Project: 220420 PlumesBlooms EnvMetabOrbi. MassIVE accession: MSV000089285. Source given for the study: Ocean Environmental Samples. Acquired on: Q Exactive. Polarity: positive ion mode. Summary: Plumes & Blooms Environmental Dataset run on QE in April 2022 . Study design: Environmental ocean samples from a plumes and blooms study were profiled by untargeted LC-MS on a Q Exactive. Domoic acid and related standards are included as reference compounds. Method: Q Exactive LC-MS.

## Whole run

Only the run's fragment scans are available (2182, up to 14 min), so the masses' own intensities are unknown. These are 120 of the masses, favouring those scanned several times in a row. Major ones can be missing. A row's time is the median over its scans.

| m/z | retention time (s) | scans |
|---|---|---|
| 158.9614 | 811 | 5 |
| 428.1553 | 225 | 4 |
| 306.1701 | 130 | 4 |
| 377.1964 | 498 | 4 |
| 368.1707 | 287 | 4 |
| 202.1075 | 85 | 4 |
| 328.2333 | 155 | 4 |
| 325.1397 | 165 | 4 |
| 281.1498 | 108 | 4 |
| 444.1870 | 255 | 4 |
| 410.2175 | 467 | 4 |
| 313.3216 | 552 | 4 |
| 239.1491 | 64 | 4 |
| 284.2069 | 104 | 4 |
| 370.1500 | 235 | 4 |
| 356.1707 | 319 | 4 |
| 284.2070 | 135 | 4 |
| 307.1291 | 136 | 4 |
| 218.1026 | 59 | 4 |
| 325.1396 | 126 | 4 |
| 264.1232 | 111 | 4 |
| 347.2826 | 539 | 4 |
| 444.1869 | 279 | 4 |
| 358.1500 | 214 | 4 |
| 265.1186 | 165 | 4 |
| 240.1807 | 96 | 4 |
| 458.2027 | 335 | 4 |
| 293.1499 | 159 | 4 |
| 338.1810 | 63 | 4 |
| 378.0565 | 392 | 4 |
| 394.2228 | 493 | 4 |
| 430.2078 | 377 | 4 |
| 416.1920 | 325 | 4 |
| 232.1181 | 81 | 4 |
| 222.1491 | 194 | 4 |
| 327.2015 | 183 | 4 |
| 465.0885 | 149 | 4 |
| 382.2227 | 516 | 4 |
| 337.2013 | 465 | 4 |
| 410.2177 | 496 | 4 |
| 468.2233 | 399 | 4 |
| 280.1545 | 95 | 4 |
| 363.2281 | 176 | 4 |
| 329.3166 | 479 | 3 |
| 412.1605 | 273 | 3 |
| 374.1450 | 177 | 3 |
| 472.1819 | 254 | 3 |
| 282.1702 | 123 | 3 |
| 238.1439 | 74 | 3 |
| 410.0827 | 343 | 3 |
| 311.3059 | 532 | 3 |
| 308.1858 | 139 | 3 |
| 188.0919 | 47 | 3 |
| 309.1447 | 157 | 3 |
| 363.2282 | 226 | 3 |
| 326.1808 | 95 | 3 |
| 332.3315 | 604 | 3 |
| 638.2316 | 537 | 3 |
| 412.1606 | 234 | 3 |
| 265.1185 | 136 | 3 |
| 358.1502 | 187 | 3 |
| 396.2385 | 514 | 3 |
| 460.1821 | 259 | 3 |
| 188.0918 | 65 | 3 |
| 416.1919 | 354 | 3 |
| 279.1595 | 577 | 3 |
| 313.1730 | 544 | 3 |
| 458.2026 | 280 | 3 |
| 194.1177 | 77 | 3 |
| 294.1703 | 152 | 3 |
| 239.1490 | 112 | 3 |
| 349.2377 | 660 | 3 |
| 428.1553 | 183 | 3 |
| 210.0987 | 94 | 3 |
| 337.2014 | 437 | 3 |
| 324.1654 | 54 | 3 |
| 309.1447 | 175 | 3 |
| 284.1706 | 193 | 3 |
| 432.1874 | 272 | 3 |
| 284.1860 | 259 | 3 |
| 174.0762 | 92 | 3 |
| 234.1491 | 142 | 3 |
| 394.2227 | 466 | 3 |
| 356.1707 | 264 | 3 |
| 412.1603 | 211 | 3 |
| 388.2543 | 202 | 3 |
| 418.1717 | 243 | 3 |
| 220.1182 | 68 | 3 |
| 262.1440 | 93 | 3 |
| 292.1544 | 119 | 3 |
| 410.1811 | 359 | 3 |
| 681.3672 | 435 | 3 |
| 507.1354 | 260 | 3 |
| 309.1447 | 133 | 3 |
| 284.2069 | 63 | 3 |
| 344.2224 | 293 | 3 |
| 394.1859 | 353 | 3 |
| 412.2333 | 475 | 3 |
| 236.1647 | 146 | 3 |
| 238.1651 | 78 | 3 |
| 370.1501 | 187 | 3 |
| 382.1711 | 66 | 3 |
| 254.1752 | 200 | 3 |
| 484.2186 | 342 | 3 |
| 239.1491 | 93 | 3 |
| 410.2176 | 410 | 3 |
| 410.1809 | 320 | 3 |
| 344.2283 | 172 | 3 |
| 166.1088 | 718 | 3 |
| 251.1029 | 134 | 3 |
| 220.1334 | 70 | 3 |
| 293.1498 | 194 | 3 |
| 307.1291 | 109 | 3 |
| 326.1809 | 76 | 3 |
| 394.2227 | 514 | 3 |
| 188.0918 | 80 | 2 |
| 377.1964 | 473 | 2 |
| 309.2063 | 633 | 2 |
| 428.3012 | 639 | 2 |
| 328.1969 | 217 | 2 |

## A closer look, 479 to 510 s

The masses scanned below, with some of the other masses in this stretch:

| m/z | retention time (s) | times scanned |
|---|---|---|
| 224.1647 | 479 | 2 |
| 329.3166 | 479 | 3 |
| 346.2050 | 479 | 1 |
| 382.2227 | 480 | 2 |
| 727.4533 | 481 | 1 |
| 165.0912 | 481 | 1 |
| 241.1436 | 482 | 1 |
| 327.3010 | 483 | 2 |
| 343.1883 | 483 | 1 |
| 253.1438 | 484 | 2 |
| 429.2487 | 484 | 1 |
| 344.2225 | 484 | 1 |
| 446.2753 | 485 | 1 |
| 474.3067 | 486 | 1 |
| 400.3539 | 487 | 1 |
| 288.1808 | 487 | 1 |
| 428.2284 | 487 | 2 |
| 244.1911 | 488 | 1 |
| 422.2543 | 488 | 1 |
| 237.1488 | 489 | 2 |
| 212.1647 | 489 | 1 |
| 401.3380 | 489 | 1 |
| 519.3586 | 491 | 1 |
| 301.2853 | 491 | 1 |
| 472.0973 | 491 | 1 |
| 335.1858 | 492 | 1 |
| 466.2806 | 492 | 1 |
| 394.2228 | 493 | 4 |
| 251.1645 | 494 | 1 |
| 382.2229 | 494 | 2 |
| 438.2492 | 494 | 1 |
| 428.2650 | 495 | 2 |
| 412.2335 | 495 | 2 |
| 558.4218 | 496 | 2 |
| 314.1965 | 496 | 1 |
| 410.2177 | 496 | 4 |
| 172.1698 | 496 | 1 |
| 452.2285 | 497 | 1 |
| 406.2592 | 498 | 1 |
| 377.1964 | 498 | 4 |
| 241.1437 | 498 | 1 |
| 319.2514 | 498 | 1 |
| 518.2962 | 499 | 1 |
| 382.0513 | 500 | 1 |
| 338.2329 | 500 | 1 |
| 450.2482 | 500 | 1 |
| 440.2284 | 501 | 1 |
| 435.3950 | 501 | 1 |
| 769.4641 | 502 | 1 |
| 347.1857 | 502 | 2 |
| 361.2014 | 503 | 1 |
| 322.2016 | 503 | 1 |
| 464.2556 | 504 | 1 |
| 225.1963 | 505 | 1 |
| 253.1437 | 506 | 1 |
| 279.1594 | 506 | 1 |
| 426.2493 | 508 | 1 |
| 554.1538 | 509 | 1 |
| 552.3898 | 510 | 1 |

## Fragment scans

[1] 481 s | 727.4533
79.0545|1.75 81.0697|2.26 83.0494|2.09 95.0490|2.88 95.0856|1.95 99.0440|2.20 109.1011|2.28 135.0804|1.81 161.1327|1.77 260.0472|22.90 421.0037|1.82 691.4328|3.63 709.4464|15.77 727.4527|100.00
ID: Mass differences fit 2 H2O to 691.4328. Low-mass fragments fit 109.1011 C8H13+, 99.0440 C5H7O2+, 95.0490 C6H7O+, 83.0494 C5H7O+, 81.0697 C6H9+. Formula candidates: C39H68O10P+, score 0.41; C44H64NaO7+, score 0.12. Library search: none.

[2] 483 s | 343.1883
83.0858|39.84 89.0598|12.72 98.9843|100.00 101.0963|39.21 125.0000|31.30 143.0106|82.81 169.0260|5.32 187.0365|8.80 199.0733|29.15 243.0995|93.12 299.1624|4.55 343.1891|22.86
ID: [M+H]+ of C14H31O7P; best candidate, uncertain: bis(2-butoxyethyl) 2-hydroxyethyl phosphate, CCCCOCCOP(=O)(OCCO)OCCOCCCC.
Possible structures for C14H31O7P [M+H]+ (probability):
bis(2-butoxyethyl) 2-hydroxyethyl phosphate, CCCCOCCOP(=O)(OCCO)OCCOCCCC (0.63)
CCCCOCCOCCOP(=O)(O)OCCOCCCC (in silico) (0.05)
not listed (0.32)

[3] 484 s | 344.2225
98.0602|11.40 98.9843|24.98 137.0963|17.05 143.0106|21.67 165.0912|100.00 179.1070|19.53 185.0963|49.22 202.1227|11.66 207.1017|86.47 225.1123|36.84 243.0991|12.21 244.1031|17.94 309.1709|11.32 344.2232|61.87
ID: Likely formula C21H29NO3 ([M+H]+, ion C21H30NO3+).

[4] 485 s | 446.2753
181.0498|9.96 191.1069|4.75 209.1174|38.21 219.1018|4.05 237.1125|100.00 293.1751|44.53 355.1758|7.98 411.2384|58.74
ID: Mass differences fit H2O + NH3 to 411.2384. Likely formula C22H36O8 ([M+NH4]+, ion C22H40NO8+).

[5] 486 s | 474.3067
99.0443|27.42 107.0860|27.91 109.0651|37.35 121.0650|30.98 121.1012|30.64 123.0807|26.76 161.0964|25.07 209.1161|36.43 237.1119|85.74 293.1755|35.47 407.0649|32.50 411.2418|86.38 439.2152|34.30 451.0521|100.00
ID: Ion formula probably C24H44NO8+. The call may need more than this one scan.

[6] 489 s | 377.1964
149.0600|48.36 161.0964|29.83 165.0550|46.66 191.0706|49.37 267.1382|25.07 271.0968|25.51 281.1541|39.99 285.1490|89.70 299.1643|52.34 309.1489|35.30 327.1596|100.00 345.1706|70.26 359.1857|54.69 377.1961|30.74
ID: Fragment formulas: 327.1596 C20H23O4+, 285.1490 C18H21O3+. Composition C21H29O6+; not identified further.

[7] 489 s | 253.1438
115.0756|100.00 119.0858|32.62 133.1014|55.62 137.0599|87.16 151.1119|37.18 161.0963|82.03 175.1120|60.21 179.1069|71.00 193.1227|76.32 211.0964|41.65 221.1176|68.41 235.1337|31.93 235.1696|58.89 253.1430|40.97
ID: Composition C14H21O4+; not identified further.

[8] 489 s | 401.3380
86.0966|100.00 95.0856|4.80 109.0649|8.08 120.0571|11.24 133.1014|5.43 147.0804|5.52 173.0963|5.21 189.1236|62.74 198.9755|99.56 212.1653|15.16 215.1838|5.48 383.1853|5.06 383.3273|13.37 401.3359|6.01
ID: Mass differences fit H2O to 383.3273. Ion formula probably C22H45N2O4+. The call may need more than this one scan.

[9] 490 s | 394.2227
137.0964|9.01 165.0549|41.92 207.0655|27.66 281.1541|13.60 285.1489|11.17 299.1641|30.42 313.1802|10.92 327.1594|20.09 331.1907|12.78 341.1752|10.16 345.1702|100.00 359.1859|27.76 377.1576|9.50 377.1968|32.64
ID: Likely formula C21H28O6 ([M+NH4]+, ion C21H32NO6+).

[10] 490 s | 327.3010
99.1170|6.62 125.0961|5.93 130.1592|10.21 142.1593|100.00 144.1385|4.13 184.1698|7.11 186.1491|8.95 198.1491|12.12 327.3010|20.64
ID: Fragments: 198.1491 C11H20NO2+, 186.1491 C10H20NO2+, 184.1698 C11H22NO+, 142.1593 C9H20N+, 130.1592 C8H20N+, 99.1170 C7H15+. Likely formula C19H38N2O2 ([M+H]+, ion C19H39N2O2+).

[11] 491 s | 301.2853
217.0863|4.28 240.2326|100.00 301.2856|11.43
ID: Likely formula C17H36N2O2 ([M+H]+, ion C17H37N2O2+).
Possible structures for C17H36N2O2 [M+H]+ (probability):
lauramidopropyl dimethylamine oxide, CCCCCCCCCCCC(=O)NCCC[N+](C)(C)[O-] (0.49)
not listed (0.51)

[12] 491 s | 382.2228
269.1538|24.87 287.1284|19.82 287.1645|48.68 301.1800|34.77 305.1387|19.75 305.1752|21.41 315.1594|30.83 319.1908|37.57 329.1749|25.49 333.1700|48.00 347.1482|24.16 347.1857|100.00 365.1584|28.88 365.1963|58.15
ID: Likely formula C20H28O6 ([M+NH4]+, ion C20H32NO6+).

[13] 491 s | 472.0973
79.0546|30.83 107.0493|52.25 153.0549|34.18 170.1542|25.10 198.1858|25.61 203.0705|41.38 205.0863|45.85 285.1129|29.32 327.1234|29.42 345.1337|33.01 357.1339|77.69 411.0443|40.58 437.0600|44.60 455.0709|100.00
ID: Mass differences fit NH3 to 455.0709, H2O + NH3 to 437.0600. Ion formula probably C20H27BrNO7+.

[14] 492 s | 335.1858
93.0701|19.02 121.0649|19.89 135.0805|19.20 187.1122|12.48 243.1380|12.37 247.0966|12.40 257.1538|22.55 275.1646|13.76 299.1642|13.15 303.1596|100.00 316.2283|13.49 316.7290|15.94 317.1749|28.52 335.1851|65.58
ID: Composition C19H27O5+; not identified further.

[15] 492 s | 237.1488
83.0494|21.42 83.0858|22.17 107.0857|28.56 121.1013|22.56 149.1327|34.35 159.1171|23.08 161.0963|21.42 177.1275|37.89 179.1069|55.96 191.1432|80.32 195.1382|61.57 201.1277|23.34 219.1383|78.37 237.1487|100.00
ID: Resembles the [M+H]+ spectrum of Valerenic acid (CC(=CC1CCC(C)C2CCC(C)=C12)C(=O)O, m/z 235.1693); the precursor differs by +O -CH2. 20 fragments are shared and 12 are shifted. Formula C14H20O3, [M+H]+. The link is tentative.

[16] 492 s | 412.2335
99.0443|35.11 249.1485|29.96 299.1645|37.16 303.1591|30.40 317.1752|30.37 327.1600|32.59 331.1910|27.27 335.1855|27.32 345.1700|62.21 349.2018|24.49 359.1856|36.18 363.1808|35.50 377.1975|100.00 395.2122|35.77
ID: Likely formula C21H30O7 ([M+NH4]+, ion C21H34NO7+).

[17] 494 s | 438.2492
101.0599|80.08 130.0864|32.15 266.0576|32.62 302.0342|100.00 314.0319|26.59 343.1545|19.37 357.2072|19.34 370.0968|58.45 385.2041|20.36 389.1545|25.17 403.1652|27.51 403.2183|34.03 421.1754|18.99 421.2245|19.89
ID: Assigned ions: 357.2072 C22H29O4+, 343.1545 C20H23O5+, 101.0599 C5H9O2+. Ion formula probably C23H36NO7+.

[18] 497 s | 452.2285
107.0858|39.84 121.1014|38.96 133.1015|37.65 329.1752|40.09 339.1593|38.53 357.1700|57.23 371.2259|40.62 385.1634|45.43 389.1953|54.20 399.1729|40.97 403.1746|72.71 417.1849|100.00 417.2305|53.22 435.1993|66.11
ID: Composition C23H34NO8+; not identified further.

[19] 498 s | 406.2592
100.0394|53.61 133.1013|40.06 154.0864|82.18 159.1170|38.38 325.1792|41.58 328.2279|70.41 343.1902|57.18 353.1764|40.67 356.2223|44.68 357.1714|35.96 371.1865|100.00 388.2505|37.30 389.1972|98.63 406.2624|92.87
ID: Low-mass fragments fit 159.1170 C12H15+, 154.0864 C8H12NO2+, 133.1013 C10H13+, 100.0394 C4H6NO2+. No confident formula. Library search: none.

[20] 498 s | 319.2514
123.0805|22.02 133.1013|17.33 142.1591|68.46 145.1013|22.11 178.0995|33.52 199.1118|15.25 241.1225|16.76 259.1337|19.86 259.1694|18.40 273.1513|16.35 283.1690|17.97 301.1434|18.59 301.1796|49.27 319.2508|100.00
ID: Low-mass fragments fit 142.1591 C9H20N+. No confident formula. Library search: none.

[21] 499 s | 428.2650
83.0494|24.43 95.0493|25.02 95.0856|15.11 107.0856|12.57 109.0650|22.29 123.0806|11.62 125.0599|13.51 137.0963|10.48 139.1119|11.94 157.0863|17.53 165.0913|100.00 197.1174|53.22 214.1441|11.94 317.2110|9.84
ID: Assigned ions: 197.1174 C11H17O3+, 165.0913 C10H13O2+. Likely formula C22H37NO7 ([M+H]+, ion C22H38NO7+).

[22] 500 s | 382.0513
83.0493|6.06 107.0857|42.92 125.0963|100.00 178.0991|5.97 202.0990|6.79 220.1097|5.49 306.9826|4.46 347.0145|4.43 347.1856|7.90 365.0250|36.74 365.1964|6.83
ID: Mass differences fit NH3 to 365.0250. Low-mass fragments fit 125.0963 C8H13O+, 107.0857 C8H11+, 83.0493 C5H7O+. Formula candidates: C17H17ClNO5S+, score 0.12. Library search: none.

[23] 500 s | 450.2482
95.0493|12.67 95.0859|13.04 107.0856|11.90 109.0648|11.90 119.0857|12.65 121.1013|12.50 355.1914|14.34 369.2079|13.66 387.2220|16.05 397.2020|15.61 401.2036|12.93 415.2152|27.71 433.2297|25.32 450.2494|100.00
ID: Likely formula C24H32O7 ([M+NH4]+, ion C24H36NO7+). This scan alone may not settle the call.

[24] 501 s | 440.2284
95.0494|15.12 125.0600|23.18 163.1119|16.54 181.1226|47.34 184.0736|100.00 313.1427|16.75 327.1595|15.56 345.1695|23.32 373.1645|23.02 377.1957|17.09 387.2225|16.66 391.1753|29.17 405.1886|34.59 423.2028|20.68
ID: Mass differences fit NH3 to 423.2028. Low-mass fragments fit 163.1119 C11H15O+, 125.0600 C7H9O2+, 95.0494 C6H7O+. No confident formula. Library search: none.

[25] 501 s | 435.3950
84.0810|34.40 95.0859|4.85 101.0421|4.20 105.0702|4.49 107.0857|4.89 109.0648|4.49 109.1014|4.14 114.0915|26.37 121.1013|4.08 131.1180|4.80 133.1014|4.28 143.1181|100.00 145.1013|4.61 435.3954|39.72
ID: Formula candidates: C27H51N2O2+, score 0.75. Assuming C27H51N2O2+: peaks explained: 143.1181 C7H15N2O+, 114.0915 C6H12NO+, 107.0857 C8H11+, 84.0810 C5H10N+. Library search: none.

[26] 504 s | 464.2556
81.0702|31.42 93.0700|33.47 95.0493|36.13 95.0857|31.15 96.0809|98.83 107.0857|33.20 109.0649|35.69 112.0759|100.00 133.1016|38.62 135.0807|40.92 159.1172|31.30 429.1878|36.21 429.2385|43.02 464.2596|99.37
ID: Low-mass fragments fit 135.0807 C9H11O+, 133.1016 C10H13+, 112.0759 C6H10NO+, 96.0809 C6H10N+, 95.0493 C6H7O+. No confident formula. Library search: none.

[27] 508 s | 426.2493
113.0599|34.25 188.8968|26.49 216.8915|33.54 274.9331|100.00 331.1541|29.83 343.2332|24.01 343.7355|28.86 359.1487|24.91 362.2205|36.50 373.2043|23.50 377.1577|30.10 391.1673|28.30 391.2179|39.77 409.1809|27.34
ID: Composition C22H36NO7+; not identified further. This scan alone may not settle the call.

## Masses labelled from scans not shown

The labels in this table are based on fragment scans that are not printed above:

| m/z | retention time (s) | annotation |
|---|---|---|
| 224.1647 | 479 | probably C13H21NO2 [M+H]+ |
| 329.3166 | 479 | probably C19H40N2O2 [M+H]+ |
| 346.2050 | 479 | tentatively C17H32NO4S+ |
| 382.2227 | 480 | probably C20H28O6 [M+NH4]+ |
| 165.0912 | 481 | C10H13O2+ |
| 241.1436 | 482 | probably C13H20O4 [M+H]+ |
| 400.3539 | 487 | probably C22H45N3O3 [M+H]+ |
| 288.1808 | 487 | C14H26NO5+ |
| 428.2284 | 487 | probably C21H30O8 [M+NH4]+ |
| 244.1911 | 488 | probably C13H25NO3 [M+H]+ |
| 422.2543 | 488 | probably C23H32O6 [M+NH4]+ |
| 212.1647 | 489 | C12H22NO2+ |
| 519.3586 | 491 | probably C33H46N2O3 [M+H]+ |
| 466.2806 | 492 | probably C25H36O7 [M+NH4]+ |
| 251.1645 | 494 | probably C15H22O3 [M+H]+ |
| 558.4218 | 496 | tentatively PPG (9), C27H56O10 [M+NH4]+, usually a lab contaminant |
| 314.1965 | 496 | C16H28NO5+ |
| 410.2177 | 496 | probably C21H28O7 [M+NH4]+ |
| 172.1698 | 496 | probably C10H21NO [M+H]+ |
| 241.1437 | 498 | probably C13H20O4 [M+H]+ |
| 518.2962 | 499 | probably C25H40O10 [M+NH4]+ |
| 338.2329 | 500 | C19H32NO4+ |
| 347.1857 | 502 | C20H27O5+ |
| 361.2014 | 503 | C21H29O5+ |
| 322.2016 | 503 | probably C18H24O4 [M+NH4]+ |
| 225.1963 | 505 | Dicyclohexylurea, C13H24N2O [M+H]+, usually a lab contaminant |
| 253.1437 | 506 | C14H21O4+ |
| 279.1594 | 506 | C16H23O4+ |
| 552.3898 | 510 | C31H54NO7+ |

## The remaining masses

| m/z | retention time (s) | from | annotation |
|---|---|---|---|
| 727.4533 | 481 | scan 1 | unlabelled |
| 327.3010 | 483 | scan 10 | probably C19H38N2O2 [M+H]+ |
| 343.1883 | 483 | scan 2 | tentatively bis(2-butoxyethyl) 2-hydroxyethyl phosphate, C14H31O7P [M+H]+, usually a lab contaminant |
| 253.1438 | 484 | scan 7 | C14H21O4+ |
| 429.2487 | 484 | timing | probably [M+H]+ of the molecule that gives 446.2753 (C22H36O8) |
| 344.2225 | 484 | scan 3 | probably C21H29NO3 [M+H]+ |
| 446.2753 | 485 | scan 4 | probably C22H36O8 [M+NH4]+ |
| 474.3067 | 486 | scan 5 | tentatively C24H44NO8+ |
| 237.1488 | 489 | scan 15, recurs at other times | probably C14H20O3 [M+H]+ (perhaps background, or a peak's tail) |
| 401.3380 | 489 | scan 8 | tentatively C22H45N2O4+ |
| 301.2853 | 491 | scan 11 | probably C17H36N2O2 [M+H]+ |
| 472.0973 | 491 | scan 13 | tentatively C20H27BrNO7+ |
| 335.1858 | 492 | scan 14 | C19H27O5+ |
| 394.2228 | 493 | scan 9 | probably C21H28O6 [M+NH4]+ |
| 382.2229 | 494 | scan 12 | probably C20H28O6 [M+NH4]+ |
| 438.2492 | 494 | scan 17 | tentatively C23H36NO7+ |
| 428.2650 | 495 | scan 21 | probably C22H37NO7 [M+H]+ |
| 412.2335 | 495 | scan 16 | probably C21H30O7 [M+NH4]+ |
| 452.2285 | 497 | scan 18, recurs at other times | C23H34NO8+ (perhaps background, or a peak's tail) |
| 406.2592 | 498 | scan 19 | unlabelled |
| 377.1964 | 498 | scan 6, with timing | probably [M+H-H2O]+ of the molecule that gives 412.2335 (C21H30O7) |
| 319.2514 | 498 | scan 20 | unlabelled |
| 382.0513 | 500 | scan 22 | unlabelled |
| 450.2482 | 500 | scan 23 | probably C24H32O7 [M+NH4]+ |
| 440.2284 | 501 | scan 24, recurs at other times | unlabelled (perhaps background, or a peak's tail) |
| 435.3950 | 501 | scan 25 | unlabelled |
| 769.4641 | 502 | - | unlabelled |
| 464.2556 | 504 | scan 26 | unlabelled |
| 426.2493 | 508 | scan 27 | probably C22H36NO7+ |
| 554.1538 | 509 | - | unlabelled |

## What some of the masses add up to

- At 485 s, 2 masses probably come from one molecule, C22H36O8: 446.2753 [M+NH4]+ and 429.2487 [M+H]+.
- At 495 s, 2 masses probably come from one molecule, C21H30O7: 412.2335 [M+NH4]+ and 377.1964 [M+H-H2O]+.